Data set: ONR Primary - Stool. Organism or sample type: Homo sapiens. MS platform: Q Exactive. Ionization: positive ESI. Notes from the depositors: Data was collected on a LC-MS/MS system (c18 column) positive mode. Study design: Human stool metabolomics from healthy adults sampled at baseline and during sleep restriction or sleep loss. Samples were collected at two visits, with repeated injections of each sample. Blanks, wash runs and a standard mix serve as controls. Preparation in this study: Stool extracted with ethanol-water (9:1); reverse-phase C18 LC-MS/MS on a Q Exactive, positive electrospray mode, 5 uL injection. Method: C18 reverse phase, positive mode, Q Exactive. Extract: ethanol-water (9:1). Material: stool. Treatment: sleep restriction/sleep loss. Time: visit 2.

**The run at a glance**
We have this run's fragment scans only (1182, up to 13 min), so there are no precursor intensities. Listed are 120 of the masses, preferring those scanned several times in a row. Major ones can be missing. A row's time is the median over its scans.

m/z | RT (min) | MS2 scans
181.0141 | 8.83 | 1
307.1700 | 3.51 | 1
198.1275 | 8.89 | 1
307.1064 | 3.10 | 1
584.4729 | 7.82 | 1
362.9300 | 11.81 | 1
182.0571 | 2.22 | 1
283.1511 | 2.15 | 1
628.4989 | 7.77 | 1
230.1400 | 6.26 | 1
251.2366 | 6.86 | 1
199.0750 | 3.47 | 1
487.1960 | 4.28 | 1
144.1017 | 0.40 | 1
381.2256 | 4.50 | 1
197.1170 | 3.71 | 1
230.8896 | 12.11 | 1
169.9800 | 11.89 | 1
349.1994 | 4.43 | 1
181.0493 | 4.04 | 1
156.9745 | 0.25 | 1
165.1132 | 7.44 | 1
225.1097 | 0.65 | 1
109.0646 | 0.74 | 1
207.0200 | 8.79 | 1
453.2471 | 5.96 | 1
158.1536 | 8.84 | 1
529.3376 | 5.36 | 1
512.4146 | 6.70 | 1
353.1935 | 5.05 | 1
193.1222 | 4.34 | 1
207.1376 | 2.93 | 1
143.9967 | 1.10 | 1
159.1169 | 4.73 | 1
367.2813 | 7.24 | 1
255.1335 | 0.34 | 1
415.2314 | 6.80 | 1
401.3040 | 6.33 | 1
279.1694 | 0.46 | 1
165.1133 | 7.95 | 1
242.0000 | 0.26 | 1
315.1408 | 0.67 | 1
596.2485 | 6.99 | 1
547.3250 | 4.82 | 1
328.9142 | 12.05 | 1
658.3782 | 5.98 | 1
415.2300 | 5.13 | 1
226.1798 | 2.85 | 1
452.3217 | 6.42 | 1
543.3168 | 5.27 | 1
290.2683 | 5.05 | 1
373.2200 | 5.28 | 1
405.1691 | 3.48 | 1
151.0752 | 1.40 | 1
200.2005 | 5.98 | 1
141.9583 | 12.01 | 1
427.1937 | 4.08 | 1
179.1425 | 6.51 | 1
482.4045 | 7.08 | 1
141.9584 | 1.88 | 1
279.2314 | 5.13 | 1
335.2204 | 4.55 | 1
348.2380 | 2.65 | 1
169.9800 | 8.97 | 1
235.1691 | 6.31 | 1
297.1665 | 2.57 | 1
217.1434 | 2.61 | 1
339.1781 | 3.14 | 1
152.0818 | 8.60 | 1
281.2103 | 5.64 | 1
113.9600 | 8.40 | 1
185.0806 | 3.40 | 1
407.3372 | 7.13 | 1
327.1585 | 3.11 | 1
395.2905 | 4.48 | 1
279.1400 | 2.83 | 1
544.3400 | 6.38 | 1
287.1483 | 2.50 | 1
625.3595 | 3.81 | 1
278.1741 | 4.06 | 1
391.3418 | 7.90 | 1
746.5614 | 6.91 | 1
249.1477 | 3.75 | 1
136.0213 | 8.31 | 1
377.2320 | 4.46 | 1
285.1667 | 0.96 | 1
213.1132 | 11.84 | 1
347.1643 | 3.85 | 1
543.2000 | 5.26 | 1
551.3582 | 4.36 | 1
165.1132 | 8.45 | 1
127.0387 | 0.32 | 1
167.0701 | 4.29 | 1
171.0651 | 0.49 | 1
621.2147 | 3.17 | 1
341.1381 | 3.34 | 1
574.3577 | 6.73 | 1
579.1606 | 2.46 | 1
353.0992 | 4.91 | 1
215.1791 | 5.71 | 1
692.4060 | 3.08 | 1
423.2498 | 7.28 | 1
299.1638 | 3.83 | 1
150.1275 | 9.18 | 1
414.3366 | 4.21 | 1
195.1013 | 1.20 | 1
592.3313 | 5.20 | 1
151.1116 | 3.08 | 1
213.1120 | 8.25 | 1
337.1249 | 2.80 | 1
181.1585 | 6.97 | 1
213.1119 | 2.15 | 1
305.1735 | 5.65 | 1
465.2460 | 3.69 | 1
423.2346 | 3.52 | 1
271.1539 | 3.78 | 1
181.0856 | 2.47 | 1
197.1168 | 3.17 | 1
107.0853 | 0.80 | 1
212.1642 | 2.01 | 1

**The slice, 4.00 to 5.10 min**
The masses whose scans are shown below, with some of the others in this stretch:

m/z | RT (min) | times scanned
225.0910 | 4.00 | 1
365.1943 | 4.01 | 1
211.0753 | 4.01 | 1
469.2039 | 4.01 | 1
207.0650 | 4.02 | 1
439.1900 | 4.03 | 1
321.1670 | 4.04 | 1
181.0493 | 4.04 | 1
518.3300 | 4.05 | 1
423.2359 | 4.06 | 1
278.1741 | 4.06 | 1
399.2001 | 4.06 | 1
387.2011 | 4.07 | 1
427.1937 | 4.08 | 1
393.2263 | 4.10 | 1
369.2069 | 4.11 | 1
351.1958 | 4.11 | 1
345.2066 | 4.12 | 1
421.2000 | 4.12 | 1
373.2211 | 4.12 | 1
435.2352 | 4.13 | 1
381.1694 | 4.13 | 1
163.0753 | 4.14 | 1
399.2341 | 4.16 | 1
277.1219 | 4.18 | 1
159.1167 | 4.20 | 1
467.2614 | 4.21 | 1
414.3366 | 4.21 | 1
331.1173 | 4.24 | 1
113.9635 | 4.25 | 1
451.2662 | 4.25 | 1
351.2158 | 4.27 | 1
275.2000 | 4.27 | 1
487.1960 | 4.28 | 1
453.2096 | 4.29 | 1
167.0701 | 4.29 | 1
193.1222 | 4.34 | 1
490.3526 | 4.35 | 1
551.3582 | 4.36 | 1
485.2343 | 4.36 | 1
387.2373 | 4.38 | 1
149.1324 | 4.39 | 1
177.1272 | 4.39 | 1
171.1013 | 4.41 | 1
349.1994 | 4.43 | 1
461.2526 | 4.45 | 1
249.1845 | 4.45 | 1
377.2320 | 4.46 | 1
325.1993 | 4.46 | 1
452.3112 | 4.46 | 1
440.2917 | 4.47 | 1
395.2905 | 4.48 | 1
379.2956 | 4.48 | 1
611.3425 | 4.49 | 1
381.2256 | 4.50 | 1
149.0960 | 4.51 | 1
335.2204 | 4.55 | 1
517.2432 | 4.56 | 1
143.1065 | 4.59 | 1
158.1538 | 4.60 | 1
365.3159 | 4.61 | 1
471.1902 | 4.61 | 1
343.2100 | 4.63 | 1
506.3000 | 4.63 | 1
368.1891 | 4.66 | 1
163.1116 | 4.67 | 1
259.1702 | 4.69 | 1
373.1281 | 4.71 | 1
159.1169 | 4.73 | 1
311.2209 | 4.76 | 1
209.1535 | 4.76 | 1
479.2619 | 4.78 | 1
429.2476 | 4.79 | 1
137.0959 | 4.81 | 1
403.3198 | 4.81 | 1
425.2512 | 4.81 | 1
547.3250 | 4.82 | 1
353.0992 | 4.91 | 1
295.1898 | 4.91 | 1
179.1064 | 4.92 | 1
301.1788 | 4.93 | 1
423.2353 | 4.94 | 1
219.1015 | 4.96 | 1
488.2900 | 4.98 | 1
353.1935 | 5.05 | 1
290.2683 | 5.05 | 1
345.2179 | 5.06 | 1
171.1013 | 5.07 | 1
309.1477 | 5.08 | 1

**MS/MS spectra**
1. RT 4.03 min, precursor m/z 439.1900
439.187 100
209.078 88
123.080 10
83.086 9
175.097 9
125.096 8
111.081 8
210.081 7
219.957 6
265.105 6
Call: Small ions: 125.096 C8H13O+, 123.080 C8H11O+, 111.081 C7H11O+, 83.086 C6H11+. No confident formula. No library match.

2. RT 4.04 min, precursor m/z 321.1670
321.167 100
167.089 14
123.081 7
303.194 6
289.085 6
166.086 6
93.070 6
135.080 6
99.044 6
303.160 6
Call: Small ions: 135.080 C9H11O+, 123.081 C8H11O+, 99.044 C5H7O2+, 93.070 C7H9+. No confident formula. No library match.

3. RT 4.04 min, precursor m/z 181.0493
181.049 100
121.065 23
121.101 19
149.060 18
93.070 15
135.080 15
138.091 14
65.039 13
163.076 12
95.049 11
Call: Precursor loses C3H2O3 to 95.049. Small ions: 121.065 C8H9O+, 95.049 C6H7O+, 93.070 C7H9+, 65.039 C5H5+. No confident formula. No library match.

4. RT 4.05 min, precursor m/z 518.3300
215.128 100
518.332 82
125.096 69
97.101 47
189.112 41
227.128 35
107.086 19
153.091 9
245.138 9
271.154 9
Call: Small ions: 125.096 C8H13O+, 107.086 C8H11+, 97.101 C7H13+. Tentative formulas, best first: C26H48NO9+, score 0.24. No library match.

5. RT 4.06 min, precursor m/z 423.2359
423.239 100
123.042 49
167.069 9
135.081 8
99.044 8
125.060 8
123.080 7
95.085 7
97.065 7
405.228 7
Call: Small ions: 135.081 C9H11O+, 125.060 C7H9O2+, 123.080 C8H11O+, 99.044 C5H7O2+, 97.065 C6H9O+, 95.085 C7H11+. No confident formula. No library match.

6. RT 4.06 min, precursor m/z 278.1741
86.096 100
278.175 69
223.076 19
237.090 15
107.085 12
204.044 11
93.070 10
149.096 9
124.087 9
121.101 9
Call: [M+H]+ of C16H23NO3; best candidate, uncertain: O=C(CCCCc1ccc(O)c(O)c1)N1CCCCC1. This scan alone may not settle the call. (p = 0.62).
Fragment ions: m/z 86.096 C5H12N+; m/z 93.070 C7H9+; m/z 107.085 C8H11+; m/z 121.101 C9H13+; m/z 149.096 C10H13O+; m/z 278.175 C16H24NO3+ (precursor)
Structure candidates for C16H23NO3 [M+H]+, most likely first: 0.62 O=C(CCCCc1ccc(O)c(O)c1)N1CCCCC1; 0.38 something else

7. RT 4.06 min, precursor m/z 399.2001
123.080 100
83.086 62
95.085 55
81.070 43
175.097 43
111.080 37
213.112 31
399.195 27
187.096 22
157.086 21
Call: Best ion formula, uncertain: C20H31O8+. (p = 0.78).
Fragment ions: m/z 81.070 C6H9+; m/z 83.086 C6H11+; m/z 95.085 C7H11+; m/z 111.080 C7H11O+; m/z 123.080 C8H11O+; m/z 157.086 C8H13O3+; m/z 175.097 C8H15O4+; m/z 187.096 C9H15O4+; m/z 213.112 C11H17O4+

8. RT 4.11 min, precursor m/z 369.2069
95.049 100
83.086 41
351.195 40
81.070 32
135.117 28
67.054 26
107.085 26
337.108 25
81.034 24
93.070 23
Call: Best ion formula, uncertain: C23H29O4+. This scan alone may not settle the call. (p = 0.61).
Fragment ions: m/z 67.054 C5H7+; m/z 81.034 C5H5O+; m/z 81.070 C6H9+; m/z 83.086 C6H11+; m/z 93.070 C7H9+; m/z 95.049 C6H7O+; m/z 107.085 C8H11+; m/z 135.117 C10H15+; m/z 351.195 C23H27O3+ loss of H2O

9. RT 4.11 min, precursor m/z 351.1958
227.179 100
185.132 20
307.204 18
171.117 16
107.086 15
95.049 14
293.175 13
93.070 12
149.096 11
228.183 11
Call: Tentative formulas, best first: C23H27O3+, score 0.65. If C23H27O3+: fragment formulas: 307.204 C22H27O+, 227.179 C17H23+, 185.132 C14H17+, 171.117 C13H15+, 149.096 C10H13O+, 107.086 C8H11+, 95.049 C6H7O+, 93.070 C7H9+. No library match.

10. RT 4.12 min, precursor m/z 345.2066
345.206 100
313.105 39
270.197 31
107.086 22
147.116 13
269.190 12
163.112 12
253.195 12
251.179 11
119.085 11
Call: Best ion formula, uncertain: C21H29O4+. (p = 0.53).
Fragment ions: m/z 107.086 C8H11+; m/z 119.085 C9H11+; m/z 147.116 C11H15+; m/z 163.112 C11H15O+; m/z 251.179 C19H23+ loss of C2H6O4; m/z 253.195 C19H25+ loss of C2H4O4; m/z 269.190 C19H25O+ loss of C2H4O3; m/z 270.197 C19H26O+•; m/z 345.206 C21H29O4+ (precursor)

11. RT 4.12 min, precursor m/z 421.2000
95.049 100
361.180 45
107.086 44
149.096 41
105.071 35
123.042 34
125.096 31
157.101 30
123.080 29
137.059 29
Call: Precursor loses C2H4O2 to 361.180. Small ions: 157.101 C12H13+, 149.096 C10H13O+, 125.096 C8H13O+, 123.080 C8H11O+, 107.086 C8H11+, 95.049 C6H7O+. No confident formula. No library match.

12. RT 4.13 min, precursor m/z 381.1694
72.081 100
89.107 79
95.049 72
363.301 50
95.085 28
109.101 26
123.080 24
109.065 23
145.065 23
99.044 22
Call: Best ion formula, uncertain: C23H25O5+. This scan alone may not settle the call. (p = 0.86).
Fragment ions: m/z 95.049 C6H7O+; m/z 95.085 C7H11+; m/z 99.044 C5H7O2+; m/z 109.065 C7H9O+; m/z 109.101 C8H13+; m/z 123.080 C8H11O+; m/z 145.065 C10H9O+

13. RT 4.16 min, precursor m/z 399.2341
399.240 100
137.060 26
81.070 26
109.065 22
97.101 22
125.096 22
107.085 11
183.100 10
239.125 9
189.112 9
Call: Small ions: 137.060 C8H9O2+, 125.096 C8H13O+, 109.065 C7H9O+, 107.085 C8H11+, 97.101 C7H13+, 81.070 C6H9+. Tentative formulas, best first: C19H36NaO7+, score 0.09. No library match.

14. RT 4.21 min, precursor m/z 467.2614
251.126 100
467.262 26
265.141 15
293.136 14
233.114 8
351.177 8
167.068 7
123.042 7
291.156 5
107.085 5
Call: Best ion formula, uncertain: C23H40NaO8+. (p = 0.70).
Fragment ions: m/z 107.085 C8H11+; m/z 123.042 C5H8NaO2+; m/z 167.068 C7H12NaO3+; m/z 233.114 C12H18NaO3+; m/z 251.126 C12H20NaO4+; m/z 265.141 C13H22NaO4+; m/z 291.156 C15H24NaO4+; m/z 293.136 C14H22NaO5+; m/z 351.177 C17H28NaO6+; m/z 467.262 C23H40NaO8+ (precursor)

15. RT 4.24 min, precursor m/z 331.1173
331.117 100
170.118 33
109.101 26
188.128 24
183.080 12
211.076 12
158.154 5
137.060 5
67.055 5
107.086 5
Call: Best ion formula, uncertain: C18H19O6+. This scan alone may not settle the call. (p = 0.86).
Fragment ions: m/z 67.055 C5H7+; m/z 107.086 C8H11+; m/z 109.101 C8H13+; m/z 137.060 C8H9O2+; m/z 183.080 C13H11O+; m/z 211.076 C14H11O2+; m/z 331.117 C18H19O6+ (precursor)

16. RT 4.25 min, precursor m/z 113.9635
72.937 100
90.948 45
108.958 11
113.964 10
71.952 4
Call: Reads as iron adduct ion (FeC2H4NO+). (p = 0.97)

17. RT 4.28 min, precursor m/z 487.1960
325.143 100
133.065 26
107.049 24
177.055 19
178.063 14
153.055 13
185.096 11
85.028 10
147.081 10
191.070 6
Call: Precursor loses C6H10O5 to 325.143. Tentative formulas, best first: C26H31O9+, score 0.88. If C26H31O9+: fragment formulas: 325.143 C20H21O4+, 191.070 C11H11O3+, 185.096 C13H13O+, 177.055 C10H9O3+, 153.055 C8H9O3+, 147.081 C10H11O+, 133.065 C9H9O+, 107.049 C7H7O+, 85.028 C4H5O2+. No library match.

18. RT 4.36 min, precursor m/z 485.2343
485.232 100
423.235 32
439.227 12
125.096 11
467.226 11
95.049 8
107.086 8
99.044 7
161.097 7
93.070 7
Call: Small ions: 125.096 C8H13O+, 107.086 C8H11+, 99.044 C5H7O2+, 95.049 C6H7O+, 93.070 C7H9+. No confident formula. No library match.

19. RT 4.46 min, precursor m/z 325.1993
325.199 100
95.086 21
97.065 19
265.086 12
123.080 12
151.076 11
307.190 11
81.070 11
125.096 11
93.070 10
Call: Best ion formula, uncertain: C18H29O5+. This scan alone may not settle the call. (p = 0.87).
Fragment ions: m/z 81.070 C6H9+; m/z 93.070 C7H9+; m/z 95.086 C7H11+; m/z 97.065 C6H9O+; m/z 123.080 C8H11O+; m/z 125.096 C8H13O+; m/z 151.076 C9H11O2+; m/z 307.190 C18H27O4+ loss of H2O; m/z 325.199 C18H29O5+ (precursor)

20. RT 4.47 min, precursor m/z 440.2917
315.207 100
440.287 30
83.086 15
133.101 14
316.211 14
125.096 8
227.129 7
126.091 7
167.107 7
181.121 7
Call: Small ions: 133.101 C10H13+, 126.091 C7H12NO+, 125.096 C8H13O+, 83.086 C6H11+. No confident formula. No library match.

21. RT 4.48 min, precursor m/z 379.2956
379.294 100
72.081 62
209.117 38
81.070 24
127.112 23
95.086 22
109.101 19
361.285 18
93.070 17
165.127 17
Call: Ion C22H39N2O3+, likely [M+H]+ of C22H38N2O3; structure open. This scan alone may not settle the call. (p = 0.77).
Fragment ions: m/z 72.081 C4H10N+; m/z 81.070 C6H9+; m/z 93.070 C7H9+; m/z 95.086 C7H11+; m/z 109.101 C8H13+; m/z 127.112 C8H15O+; m/z 165.127 C11H17O+; m/z 209.117 C12H17O3+; m/z 361.285 C22H37N2O2+ loss of H2O; m/z 379.294 C22H39N2O3+ (precursor)

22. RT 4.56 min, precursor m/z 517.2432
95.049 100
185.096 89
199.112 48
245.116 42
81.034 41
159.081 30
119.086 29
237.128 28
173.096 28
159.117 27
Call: Ion C28H37O9+, likely [M+H]+ of C28H36O9; structure open. (p = 0.80).
Fragment ions: m/z 81.034 C5H5O+; m/z 95.049 C6H7O+; m/z 119.086 C9H11+; m/z 159.081 C11H11O+; m/z 159.117 C12H15+; m/z 173.096 C12H13O+; m/z 185.096 C13H13O+; m/z 199.112 C14H15O+; m/z 245.116 C15H17O3+

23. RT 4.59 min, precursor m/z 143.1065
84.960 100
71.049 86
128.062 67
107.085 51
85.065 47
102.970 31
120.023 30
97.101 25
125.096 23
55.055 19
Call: Composition C8H15O2+; not identified further. (p = 1.00).
Fragment ions: m/z 55.055 C4H7+ loss of C4H8O2; m/z 71.049 C4H7O+ loss of C4H8O; m/z 85.065 C5H9O+ loss of C3H6O; m/z 97.101 C7H13+ loss of CH2O2; m/z 107.085 C8H11+ loss of 2 H2O; m/z 125.096 C8H13O+ loss of H2O

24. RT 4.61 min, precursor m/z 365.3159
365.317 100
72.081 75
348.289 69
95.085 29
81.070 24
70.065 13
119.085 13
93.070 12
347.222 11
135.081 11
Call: A weak lead: FA 18:3;O amide of putrescine, C22H40N2O2, [M+H]+. (p = 0.80).
Fragment ions: m/z 70.065 C4H8N+; m/z 72.081 C4H10N+; m/z 81.070 C6H9+; m/z 93.070 C7H9+; m/z 95.085 C7H11+; m/z 119.085 C9H11+; m/z 135.081 C9H11O+; m/z 348.289 C22H38NO2+ loss of NH3; m/z 365.317 C22H41N2O2+ (precursor)

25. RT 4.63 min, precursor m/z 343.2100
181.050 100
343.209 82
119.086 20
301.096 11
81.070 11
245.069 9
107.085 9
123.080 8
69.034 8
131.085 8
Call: Small ions: 131.085 C10H11+, 123.080 C8H11O+, 119.086 C9H11+, 107.085 C8H11+, 81.070 C6H9+, 69.034 C4H5O+. No confident formula. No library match.

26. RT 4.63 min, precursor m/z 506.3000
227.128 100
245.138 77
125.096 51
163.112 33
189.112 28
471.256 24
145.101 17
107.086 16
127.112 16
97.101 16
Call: Small ions: 163.112 C11H15O+, 145.101 C11H13+, 127.112 C8H15O+, 125.096 C8H13O+, 107.086 C8H11+, 97.101 C7H13+. No confident formula. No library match.

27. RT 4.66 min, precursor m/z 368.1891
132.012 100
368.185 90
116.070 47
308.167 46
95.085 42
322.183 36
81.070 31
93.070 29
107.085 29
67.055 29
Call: Precursor loses CH2O2 to 322.183, C2H4O2 to 308.167. Tentative formulas, best first: C19H30NO4S+, score 0.82. Top candidate: [M+H]+ of C19H29NO4S. If C19H30NO4S+: fragments: 322.183 C18H28NO2S+, 308.167 C17H26NO2S+, 132.012 C4H6NO2S+, 116.070 C5H10NO2+, 107.085 C8H11+, 95.085 C7H11+, 93.070 C7H9+, 81.070 C6H9+, 67.055 C5H7+. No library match.

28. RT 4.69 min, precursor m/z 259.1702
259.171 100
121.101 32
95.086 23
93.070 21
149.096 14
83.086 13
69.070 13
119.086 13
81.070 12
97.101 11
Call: Small ions: 149.096 C10H13O+, 121.101 C9H13+, 119.086 C9H11+, 97.101 C7H13+, 95.086 C7H11+, 93.070 C7H9+, 83.086 C6H11+, 81.070 C6H9+, 69.070 C5H9+. No confident formula. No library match.

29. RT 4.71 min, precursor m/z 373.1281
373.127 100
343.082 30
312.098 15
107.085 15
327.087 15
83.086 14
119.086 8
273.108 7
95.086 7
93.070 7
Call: Precursor loses C2H6O to 327.087. Tentative formulas, best first: C20H21O7+, score 0.78. Top candidate: [M+H]+ of C20H20O7. If C20H21O7+: fragments: 343.082 C18H15O7+, 327.087 C18H15O6+, 119.086 C9H11+, 107.085 C8H11+, 95.086 C7H11+, 93.070 C7H9+, 83.086 C6H11+. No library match.

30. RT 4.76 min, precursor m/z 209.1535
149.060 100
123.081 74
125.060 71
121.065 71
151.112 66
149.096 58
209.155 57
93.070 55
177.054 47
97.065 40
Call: Ion C13H21O2+, likely [M+H]+ of C13H20O2; structure open. (p = 0.90).
Fragment ions: m/z 93.070 C7H9+; m/z 97.065 C6H9O+; m/z 121.065 C8H9O+ loss of C5H12O; m/z 123.081 C8H11O+ loss of C5H10O; m/z 125.060 C7H9O2+ loss of C6H12; m/z 149.096 C10H13O+ loss of C3H8O; m/z 151.112 C10H15O+ loss of C3H6O; m/z 209.155 C13H21O2+ (precursor)

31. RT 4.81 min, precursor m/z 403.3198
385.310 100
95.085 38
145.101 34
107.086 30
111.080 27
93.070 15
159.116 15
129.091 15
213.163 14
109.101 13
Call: Ion C26H43O3+, likely [M+H-2H2O]+ of C26H46O5; structure open. (p = 0.81). Class: Steroids and steroid derivatives.
Fragment ions: m/z 93.070 C7H9+; m/z 95.085 C7H11+; m/z 107.086 C8H11+; m/z 109.101 C8H13+; m/z 111.080 C7H11O+; m/z 129.091 C7H13O2+; m/z 145.101 C11H13+; m/z 159.116 C12H15+; m/z 213.163 C16H21+; m/z 385.310 C26H41O2+ loss of H2O
Structure candidates for C26H46O5 [M+H-2H2O]+, most likely first: 0.19 CC(O)C(O)CCC(C)C1CCC2C3C(O)CC4CC(O)CCC4(C)C3CC(O)C12C; 0.13 CC(CCC(O)CCO)C1CCC2C3C(O)CC4CC(O)CCC4(C)C3CC(O)C12C; 0.68 something else

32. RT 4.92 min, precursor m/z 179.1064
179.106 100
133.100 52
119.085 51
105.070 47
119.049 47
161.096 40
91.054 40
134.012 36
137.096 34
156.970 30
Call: Precursor loses H2O to 161.096, C2H2O to 137.096, CH2O2 to 133.100, C2H4O2 to 119.085. Small ions: 137.096 C9H13O+, 119.085 C9H11+, 105.070 C8H9+, 91.054 C7H7+. Often a marker: 91.054 (benzyl or tropylium); isomers are possible. No confident formula. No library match.

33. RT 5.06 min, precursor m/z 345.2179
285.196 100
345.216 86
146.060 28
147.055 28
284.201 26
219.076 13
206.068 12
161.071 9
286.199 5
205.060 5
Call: Ion C20H29N2O3+, likely [M+H]+ of C20H28N2O3; structure open. (p = 0.85).
Fragment ions: m/z 146.060 C9H8NO+; m/z 147.055 C8H7N2O+; m/z 161.071 C9H9N2O+; m/z 205.060 C10H9N2O3+; m/z 206.068 C10H10N2O3+•; m/z 219.076 C11H11N2O3+; m/z 284.201 C19H26NO+ loss of CH3NO2; m/z 285.196 C18H25N2O+ loss of C2H4O2; m/z 345.216 C20H29N2O3+ (precursor)

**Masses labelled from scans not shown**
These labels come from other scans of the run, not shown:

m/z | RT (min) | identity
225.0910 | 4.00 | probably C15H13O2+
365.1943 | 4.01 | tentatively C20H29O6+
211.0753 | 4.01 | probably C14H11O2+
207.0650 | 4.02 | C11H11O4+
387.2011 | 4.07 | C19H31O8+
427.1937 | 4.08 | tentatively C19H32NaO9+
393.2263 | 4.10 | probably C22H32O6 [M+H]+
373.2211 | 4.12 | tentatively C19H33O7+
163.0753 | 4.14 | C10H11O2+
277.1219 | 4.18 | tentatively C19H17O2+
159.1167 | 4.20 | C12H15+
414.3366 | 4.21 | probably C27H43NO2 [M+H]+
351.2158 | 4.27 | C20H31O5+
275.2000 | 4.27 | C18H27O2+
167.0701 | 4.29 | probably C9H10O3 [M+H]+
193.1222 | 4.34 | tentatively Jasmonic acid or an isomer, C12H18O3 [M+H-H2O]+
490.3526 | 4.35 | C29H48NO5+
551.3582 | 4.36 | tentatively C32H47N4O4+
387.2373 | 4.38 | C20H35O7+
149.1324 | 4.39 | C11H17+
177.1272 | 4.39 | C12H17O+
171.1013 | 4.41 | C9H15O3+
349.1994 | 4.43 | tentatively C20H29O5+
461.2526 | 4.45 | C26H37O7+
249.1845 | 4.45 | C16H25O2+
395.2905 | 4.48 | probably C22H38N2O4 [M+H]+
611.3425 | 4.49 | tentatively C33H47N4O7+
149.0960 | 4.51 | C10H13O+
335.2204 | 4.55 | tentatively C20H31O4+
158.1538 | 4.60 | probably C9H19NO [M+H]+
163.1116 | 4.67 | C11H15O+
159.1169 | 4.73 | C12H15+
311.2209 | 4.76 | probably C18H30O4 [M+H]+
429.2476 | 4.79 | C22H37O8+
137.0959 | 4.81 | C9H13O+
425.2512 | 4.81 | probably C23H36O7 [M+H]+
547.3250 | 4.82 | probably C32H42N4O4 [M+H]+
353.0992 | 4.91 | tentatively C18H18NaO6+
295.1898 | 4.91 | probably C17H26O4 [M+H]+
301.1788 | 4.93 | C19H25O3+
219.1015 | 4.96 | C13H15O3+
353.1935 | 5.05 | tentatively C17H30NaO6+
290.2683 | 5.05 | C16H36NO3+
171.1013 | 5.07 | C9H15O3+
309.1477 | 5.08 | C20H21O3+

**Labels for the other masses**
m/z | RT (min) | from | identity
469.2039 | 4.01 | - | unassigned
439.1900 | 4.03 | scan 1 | unassigned
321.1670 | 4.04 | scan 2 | unassigned
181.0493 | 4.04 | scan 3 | unassigned
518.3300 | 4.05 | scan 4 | unassigned
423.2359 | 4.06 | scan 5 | unassigned
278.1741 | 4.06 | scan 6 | tentatively O=C(CCCCc1ccc(O)c(O)c1)N1CCCCC1, C16H23NO3 [M+H]+
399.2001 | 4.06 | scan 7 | tentatively C20H31O8+
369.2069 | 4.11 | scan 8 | tentatively C23H29O4+
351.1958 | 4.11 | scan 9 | unassigned
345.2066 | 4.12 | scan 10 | tentatively C21H29O4+
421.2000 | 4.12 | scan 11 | unassigned
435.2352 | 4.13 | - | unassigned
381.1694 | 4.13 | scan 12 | tentatively C23H25O5+
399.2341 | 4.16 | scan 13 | unassigned
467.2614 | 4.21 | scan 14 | tentatively C23H40NaO8+
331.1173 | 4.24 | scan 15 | tentatively C18H19O6+
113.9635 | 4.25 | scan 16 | probably an iron adduct ion
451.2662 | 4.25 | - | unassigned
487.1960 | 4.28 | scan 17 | unassigned
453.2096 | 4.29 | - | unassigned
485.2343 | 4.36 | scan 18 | unassigned
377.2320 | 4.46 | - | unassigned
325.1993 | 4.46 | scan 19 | tentatively C18H29O5+
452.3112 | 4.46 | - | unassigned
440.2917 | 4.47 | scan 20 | unassigned
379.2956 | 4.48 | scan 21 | probably C22H38N2O3 [M+H]+
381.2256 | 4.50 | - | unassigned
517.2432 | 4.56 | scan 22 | probably C28H36O9 [M+H]+
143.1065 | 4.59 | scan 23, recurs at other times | C8H15O2+ (perhaps background, or a peak's tail)
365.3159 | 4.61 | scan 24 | tentatively FA 18:3;O amide of putrescine, C22H40N2O2 [M+H]+
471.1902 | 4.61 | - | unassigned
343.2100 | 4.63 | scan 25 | unassigned
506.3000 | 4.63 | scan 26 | unassigned
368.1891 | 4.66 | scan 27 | unassigned
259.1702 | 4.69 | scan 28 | unassigned
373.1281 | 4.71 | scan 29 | unassigned
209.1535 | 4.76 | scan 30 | probably C13H20O2 [M+H]+
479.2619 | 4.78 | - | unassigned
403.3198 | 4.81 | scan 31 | probably C26H46O5 [M+H-2H2O]+
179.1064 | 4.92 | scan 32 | unassigned
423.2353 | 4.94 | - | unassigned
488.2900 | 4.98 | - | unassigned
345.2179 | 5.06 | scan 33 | probably C20H28N2O3 [M+H]+